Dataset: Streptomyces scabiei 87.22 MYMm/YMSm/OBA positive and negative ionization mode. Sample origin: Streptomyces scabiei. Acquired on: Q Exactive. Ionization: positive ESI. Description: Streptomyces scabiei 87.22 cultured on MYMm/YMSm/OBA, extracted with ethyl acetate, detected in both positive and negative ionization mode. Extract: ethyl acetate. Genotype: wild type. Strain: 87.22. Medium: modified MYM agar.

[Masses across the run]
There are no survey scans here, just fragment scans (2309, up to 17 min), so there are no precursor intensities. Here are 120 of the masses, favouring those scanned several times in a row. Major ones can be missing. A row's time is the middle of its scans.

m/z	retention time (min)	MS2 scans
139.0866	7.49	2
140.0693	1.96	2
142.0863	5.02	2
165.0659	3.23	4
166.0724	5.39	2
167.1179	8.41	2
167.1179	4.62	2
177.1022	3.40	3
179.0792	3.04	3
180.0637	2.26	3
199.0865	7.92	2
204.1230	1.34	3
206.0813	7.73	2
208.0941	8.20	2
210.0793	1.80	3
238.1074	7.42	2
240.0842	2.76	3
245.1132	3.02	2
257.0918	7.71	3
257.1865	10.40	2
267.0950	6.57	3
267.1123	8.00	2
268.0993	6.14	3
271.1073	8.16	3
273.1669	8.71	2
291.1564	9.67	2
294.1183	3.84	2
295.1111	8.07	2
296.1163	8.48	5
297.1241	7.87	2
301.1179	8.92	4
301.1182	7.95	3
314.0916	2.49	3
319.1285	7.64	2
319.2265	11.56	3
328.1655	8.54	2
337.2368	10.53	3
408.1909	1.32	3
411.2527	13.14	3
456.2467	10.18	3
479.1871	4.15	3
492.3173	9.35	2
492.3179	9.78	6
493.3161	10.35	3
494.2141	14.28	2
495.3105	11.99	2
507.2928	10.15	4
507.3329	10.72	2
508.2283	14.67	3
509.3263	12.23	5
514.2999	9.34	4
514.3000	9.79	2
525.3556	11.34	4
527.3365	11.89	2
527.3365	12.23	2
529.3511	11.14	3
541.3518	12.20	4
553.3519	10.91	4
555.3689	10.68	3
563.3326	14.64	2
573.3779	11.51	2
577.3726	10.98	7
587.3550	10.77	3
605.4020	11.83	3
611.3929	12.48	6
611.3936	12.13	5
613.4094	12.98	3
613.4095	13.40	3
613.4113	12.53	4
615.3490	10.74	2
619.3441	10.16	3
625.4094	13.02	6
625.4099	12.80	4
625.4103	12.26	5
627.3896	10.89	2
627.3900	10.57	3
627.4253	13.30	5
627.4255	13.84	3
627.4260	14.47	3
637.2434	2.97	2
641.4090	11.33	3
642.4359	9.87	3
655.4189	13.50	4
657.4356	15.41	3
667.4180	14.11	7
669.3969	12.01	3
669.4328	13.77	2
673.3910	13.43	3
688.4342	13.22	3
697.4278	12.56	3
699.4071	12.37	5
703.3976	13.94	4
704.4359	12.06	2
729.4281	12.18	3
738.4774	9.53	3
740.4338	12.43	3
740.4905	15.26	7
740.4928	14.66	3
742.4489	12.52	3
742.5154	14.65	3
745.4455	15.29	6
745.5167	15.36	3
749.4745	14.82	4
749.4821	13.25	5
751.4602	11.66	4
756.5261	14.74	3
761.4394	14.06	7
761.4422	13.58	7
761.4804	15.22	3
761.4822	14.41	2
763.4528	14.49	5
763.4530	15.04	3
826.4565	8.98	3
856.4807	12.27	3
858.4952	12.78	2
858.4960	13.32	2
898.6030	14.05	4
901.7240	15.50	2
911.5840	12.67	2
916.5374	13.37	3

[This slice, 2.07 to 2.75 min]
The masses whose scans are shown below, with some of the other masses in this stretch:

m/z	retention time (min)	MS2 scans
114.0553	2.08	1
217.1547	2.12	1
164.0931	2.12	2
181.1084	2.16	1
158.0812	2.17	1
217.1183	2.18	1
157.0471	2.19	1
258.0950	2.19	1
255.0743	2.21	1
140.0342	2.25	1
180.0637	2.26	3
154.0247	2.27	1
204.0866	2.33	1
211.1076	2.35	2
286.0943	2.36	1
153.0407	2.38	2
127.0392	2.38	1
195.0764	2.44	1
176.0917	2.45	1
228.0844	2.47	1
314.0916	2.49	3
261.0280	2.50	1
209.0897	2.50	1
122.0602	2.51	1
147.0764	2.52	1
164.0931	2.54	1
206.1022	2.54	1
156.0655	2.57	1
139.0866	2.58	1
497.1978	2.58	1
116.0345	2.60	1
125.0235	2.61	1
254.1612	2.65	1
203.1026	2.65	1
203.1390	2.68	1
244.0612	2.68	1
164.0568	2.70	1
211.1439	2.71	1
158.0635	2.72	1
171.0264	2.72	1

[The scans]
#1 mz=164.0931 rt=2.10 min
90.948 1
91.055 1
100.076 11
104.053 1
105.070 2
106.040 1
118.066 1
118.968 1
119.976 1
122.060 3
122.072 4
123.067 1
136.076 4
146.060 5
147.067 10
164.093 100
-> Likely formula C7H9N5 ([M+H]+, ion C7H10N5+).

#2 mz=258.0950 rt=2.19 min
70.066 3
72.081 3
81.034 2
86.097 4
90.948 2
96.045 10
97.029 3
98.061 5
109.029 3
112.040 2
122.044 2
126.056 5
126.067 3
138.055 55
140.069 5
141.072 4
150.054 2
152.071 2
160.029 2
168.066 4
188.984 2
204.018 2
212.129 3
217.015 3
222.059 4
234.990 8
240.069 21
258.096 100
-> Low-mass fragments fit 96.045 C5H6NO+.

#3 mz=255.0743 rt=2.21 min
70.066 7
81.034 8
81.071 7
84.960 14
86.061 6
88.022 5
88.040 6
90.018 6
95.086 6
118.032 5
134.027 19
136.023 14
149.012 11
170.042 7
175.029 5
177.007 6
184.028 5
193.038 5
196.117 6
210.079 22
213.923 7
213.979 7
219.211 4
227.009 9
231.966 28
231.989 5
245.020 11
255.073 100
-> Low-mass fragments fit 88.040 C3H6NO2+, 86.061 C4H8NO+.

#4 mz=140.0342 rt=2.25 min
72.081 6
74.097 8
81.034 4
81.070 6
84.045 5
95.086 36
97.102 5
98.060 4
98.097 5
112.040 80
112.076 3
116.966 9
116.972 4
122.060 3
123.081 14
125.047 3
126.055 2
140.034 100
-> Likely formula C6H5NO3 ([M+H]+, ion C6H6NO3+).
Annotated peaks: 81.034 = C5H5O+ (loss of CHNO2); 84.045 = C4H6NO+ (loss of C2O2); 112.040 = C5H6NO2+ (loss of CO); 140.034 = C6H6NO3+ (precursor)

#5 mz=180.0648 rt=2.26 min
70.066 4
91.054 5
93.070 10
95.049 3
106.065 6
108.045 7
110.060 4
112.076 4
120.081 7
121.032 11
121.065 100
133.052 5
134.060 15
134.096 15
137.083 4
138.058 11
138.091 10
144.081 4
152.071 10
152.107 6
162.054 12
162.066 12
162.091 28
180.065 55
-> Ion formula C9H10NO3+; adduct and structure open. May be an in-source fragment.
Annotated peaks: 91.054 = C7H7+ (loss of C2H3NO3); 93.070 = C7H9+ (loss of C2HNO3); 106.065 = C7H8N+ (loss of C2H2O3); 108.045 = C6H6NO+ (loss of C3H4O2); 121.065 = C8H9O+ (loss of CHNO2); 134.060 = C8H8NO+ (loss of CH2O2); 152.071 = C8H10NO2+ (loss of CO); 162.054 = C9H8NO2+ (loss of H2O); 180.065 = C9H10NO3+ (precursor)

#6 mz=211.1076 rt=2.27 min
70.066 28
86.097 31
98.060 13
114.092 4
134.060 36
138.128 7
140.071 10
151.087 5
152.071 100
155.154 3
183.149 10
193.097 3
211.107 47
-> [M+H]+ of C10H14N2O3; best candidate, uncertain: CC(=O)NCc1c(CO)cnc(C)c1O.
Annotated peaks: 70.066 = C4H8N+; 86.097 = C5H12N+; 98.060 = C5H8NO+; 134.060 = C8H8NO+ (loss of C2H7NO2); 140.071 = C7H10NO2+ (loss of C3H5NO); 151.087 = C8H11N2O+ (loss of C2H4O2); 152.071 = C8H10NO2+ (loss of C2H5NO); 211.107 = C10H15N2O3+ (precursor)
Chance of each structure for C10H14N2O3 [M+H]+: CC(=O)NCc1c(CO)cnc(C)c1O (0.61); CC(=O)NCc1c(C)cc(C)n(O)c1=O (0.04); not listed (0.35)

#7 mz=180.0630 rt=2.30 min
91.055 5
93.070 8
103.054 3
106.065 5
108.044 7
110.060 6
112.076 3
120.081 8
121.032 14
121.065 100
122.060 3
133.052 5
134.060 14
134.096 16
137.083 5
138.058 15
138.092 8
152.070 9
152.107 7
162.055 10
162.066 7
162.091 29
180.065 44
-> Ion formula C7H11NNaO3+; adduct and structure open. This ion alone may not settle the call.

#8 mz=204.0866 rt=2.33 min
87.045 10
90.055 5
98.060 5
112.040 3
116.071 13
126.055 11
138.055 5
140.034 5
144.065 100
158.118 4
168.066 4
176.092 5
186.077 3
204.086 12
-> Ion formula C8H14NO5+; adduct and structure open.
Annotated peaks: 87.045 = C4H7O2+; 90.055 = C3H8NO2+; 98.060 = C5H8NO+; 116.071 = C5H10NO2+ (loss of C3H4O3); 126.055 = C6H8NO2+ (loss of C2H6O3); 138.055 = C7H8NO2+; 140.034 = C6H6NO3+; 144.065 = C6H10NO3+ (loss of C2H4O2); 176.092 = C7H14NO4+ (loss of CO); 204.086 = C8H14NO5+ (precursor)

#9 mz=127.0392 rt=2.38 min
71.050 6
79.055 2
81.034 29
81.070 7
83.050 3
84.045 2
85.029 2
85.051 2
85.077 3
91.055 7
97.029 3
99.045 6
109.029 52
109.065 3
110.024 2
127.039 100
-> Ion formula C6H7O3+; adduct and structure open.
Annotated peaks: 71.050 = C4H7O+ (loss of C2O2); 81.034 = C5H5O+ (loss of CH2O2); 83.050 = C5H7O+ (loss of CO2); 97.029 = C5H5O2+ (loss of CH2O); 99.045 = C5H7O2+ (loss of CO); 109.029 = C6H5O2+ (loss of H2O); 127.039 = C6H7O3+ (precursor)

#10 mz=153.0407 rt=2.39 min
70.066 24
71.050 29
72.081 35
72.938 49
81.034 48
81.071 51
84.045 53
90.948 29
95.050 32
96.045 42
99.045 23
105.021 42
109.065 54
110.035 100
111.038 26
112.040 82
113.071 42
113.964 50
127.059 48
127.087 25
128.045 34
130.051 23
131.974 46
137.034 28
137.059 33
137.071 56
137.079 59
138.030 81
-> Likely formula C5H4N4O2 ([M+H]+, ion C5H5N4O2+). Much of the strong signal is not assigned to this ion.

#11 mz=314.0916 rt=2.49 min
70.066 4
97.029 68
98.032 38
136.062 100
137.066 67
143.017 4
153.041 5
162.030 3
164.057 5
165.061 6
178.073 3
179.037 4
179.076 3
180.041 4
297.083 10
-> Likely 5'-Deoxy-5'-(methylsulfinyl)adenosine, C[S+]([O-])CC1OC(n2cnc3c(N)ncnc32)C(O)C1O or a close isomer (C11H15N5O4S, [M+H]+).
Annotated peaks: 70.066 = C4H8N+; 97.029 = C5H5O2+; 136.062 = C5H6N5+; 143.017 = C6H7O2S+; 153.041 = C5H5N4O2+; 164.057 = C6H6N5O+
Chance of each structure for C11H15N5O4S [M+H]+: 5'-Deoxy-5'-(methylsulfinyl)adenosine, C[S+]([O-])CC1OC(n2cnc3c(N)ncnc32)C(O)C1O (0.36); not listed (0.64)

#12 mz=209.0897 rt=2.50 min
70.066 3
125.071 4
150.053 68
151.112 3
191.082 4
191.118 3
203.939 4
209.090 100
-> Likely formula C8H14N2O3 ([M+Na]+, ion C8H14N2NaO3+).
Annotated peaks: 70.066 = C4H8N+; 125.071 = C6H9N2O+ (loss of C2H5NaO2); 150.053 = C6H9NNaO2+ (loss of C2H5NO); 209.090 = C8H14N2NaO3+ (precursor)
Chance of each structure for C8H14N2O3 [M+Na]+: 1-(3-amino-3-oxopropyl)pyrrolidine-2-carboxylic acid, NC(=O)CCN1CCCC1C(=O)O (0.45); 4-[(4-amino-4-oxobutan-2-yl)amino]but-2-enoic acid, CC(CC(N)=O)NCC=CC(=O)O (0.05); not listed (0.50)

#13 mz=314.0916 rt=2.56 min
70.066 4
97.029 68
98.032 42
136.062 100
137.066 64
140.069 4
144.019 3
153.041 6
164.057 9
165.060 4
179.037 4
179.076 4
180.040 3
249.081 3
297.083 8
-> Likely 5'-Deoxy-5'-(methylsulfinyl)adenosine, C[S+]([O-])CC1OC(n2cnc3c(N)ncnc32)C(O)C1O or a close isomer (C11H15N5O4S, [M+H]+). Class: 5'-deoxyribonucleosides.
Annotated peaks: 97.029 = C5H5O2+; 136.062 = C5H6N5+; 153.041 = C5H5N4O2+; 164.057 = C6H6N5O+
Chance of each structure for C11H15N5O4S [M+H]+: 5'-Deoxy-5'-(methylsulfinyl)adenosine, C[S+]([O-])CC1OC(n2cnc3c(N)ncnc32)C(O)C1O (0.36); not listed (0.64)

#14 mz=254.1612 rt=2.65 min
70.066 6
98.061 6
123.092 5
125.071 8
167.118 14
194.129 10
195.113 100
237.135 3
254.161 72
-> Tentatively Verpacamide A, NC(N)=NCCCC1NC(=O)C2CCCN2C1=O or a related isomer (C11H19N5O2, [M+H]+). Class: Carboxylic acids and derivatives.
Annotated peaks: 70.066 = C4H8N+; 98.061 = C5H8NO+; 123.092 = C7H11N2+; 125.071 = C6H9N2O+; 167.118 = C9H15N2O+ (loss of C2H5N3O); 194.129 = C10H16N3O+ (loss of CH4N2O); 195.113 = C10H15N2O2+ (loss of CH5N3); 254.161 = C11H20N5O2+ (precursor)

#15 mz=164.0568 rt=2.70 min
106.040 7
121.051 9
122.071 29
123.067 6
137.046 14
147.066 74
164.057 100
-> Likely siloxane background ion.

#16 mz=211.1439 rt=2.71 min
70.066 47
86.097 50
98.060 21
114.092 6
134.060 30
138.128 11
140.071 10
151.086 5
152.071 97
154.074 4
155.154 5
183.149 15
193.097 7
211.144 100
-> Tentatively Cyclo(proline-leucine), CC(C)CC1NC(=O)C2CCCN2C1=O or a related isomer (C11H18N2O2, [M+H]+). Class: Carboxylic acids and derivatives.
Annotated peaks: 70.066 = C4H8N+; 86.097 = C5H12N+; 98.060 = C5H8NO+; 114.092 = C6H12NO+ (loss of C5H7NO); 134.060 = C8H8NO+; 138.128 = C9H16N+ (loss of C2H3NO2); 140.071 = C7H10NO2+ (loss of C4H9N); 151.086 = C8H11N2O+ (loss of C3H8O); 152.071 = C8H10NO2+ (loss of C3H9N); 155.154 = C9H19N2+ (loss of C2O2); 183.149 = C10H19N2O+ (loss of CO); 211.144 = C11H19N2O2+ (precursor)
Chance of each structure for C11H18N2O2 [M+H]+: Cyclo(proline-leucine), CC(C)CC1NC(=O)C2CCCN2C1=O (0.36); not listed (0.64)

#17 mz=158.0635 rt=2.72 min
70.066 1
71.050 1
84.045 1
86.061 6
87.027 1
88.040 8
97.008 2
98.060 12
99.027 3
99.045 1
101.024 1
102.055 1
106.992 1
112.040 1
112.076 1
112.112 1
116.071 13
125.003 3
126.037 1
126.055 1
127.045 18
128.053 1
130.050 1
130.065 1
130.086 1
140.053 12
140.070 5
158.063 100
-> Tentatively 2-(2,4-dimethyl-1,3-thiazol-5-yl)ethanol, Cc1nc(C)c(CCO)s1 or a related isomer (C7H11NOS, [M+H]+). Class: Azoles.
Annotated peaks: 70.066 = C4H8N+ (loss of C3H4OS); 71.050 = C4H7O+ (loss of C3H5NS); 84.045 = C4H6NO+ (loss of C3H6S); 86.061 = C4H8NO+ (loss of C3H4S); 98.060 = C5H8NO+ (loss of C2H4S); 99.027 = C5H7S+ (loss of C2H5NO); 112.076 = C6H10NO+ (loss of CH2S); 128.053 = C6H10NS+ (loss of CH2O); 140.053 = C7H10NS+ (loss of H2O); 158.063 = C7H12NOS+ (precursor)
Chance of each structure for C7H11NOS [M+H]+: 2-(2,4-dimethyl-1,3-thiazol-5-yl)ethanol, Cc1nc(C)c(CCO)s1 (0.36); not listed (0.64)

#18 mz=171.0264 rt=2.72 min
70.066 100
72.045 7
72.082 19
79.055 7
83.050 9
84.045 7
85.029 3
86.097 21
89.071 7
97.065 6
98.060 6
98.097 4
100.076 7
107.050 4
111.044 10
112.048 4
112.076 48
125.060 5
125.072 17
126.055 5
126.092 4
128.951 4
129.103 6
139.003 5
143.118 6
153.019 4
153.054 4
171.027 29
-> Unknown.

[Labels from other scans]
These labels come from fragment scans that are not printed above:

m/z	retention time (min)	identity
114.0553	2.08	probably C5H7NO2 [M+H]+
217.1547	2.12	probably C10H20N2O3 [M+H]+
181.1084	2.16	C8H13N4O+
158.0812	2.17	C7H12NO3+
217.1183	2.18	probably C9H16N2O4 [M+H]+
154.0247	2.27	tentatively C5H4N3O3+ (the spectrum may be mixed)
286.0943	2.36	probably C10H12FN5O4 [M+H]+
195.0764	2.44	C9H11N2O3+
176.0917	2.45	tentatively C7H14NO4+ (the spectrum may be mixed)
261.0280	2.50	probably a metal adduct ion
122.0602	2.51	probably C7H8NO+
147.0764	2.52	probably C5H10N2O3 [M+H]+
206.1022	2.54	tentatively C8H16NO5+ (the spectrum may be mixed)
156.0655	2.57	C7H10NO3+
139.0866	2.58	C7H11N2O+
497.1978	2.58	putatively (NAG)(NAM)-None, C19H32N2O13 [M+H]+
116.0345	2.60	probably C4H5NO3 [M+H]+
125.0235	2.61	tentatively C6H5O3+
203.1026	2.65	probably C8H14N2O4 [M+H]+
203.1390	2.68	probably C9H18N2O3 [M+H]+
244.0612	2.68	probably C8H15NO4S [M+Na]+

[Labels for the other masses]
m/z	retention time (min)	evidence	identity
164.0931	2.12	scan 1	probably C7H9N5 [M+H]+
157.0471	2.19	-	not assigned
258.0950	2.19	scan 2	not assigned
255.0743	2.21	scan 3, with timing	probably [M+K]+ of the molecule that gives 217.1183 (C9H16N2O4)
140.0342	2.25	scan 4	probably C6H5NO3 [M+H]+
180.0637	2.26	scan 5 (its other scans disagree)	probably C9H10NO3+
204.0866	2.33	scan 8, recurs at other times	C8H14NO5+ (perhaps background, or a peak's tail)
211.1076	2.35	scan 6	tentatively CC(=O)NCc1c(CO)cnc(C)c1O, C10H14N2O3 [M+H]+
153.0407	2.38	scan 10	probably C5H4N4O2 [M+H]+ (the spectrum may be mixed)
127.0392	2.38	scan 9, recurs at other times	C6H7O3+ (perhaps background, or a peak's tail)
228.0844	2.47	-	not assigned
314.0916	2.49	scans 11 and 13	likely 5'-Deoxy-5'-(methylsulfinyl)adenosine or an isomer, C11H15N5O4S [M+H]+
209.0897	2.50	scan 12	probably C8H14N2O3 [M+Na]+
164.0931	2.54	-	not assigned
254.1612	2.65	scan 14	tentatively Verpacamide A or an isomer, C11H19N5O2 [M+H]+
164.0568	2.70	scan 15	probably a siloxane background ion
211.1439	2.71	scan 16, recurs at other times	tentatively Cyclo(proline-leucine) or an isomer, C11H18N2O2 [M+H]+ (perhaps background, or a peak's tail)
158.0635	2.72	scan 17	tentatively 2-(2,4-dimethyl-1,3-thiazol-5-yl)ethanol or an isomer, C7H11NOS [M+H]+
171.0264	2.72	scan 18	not assigned

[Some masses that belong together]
- At 2.18 min, 2 masses probably come from one molecule, C9H16N2O4: 217.1183 [M+H]+ and 255.0743 [M+K]+.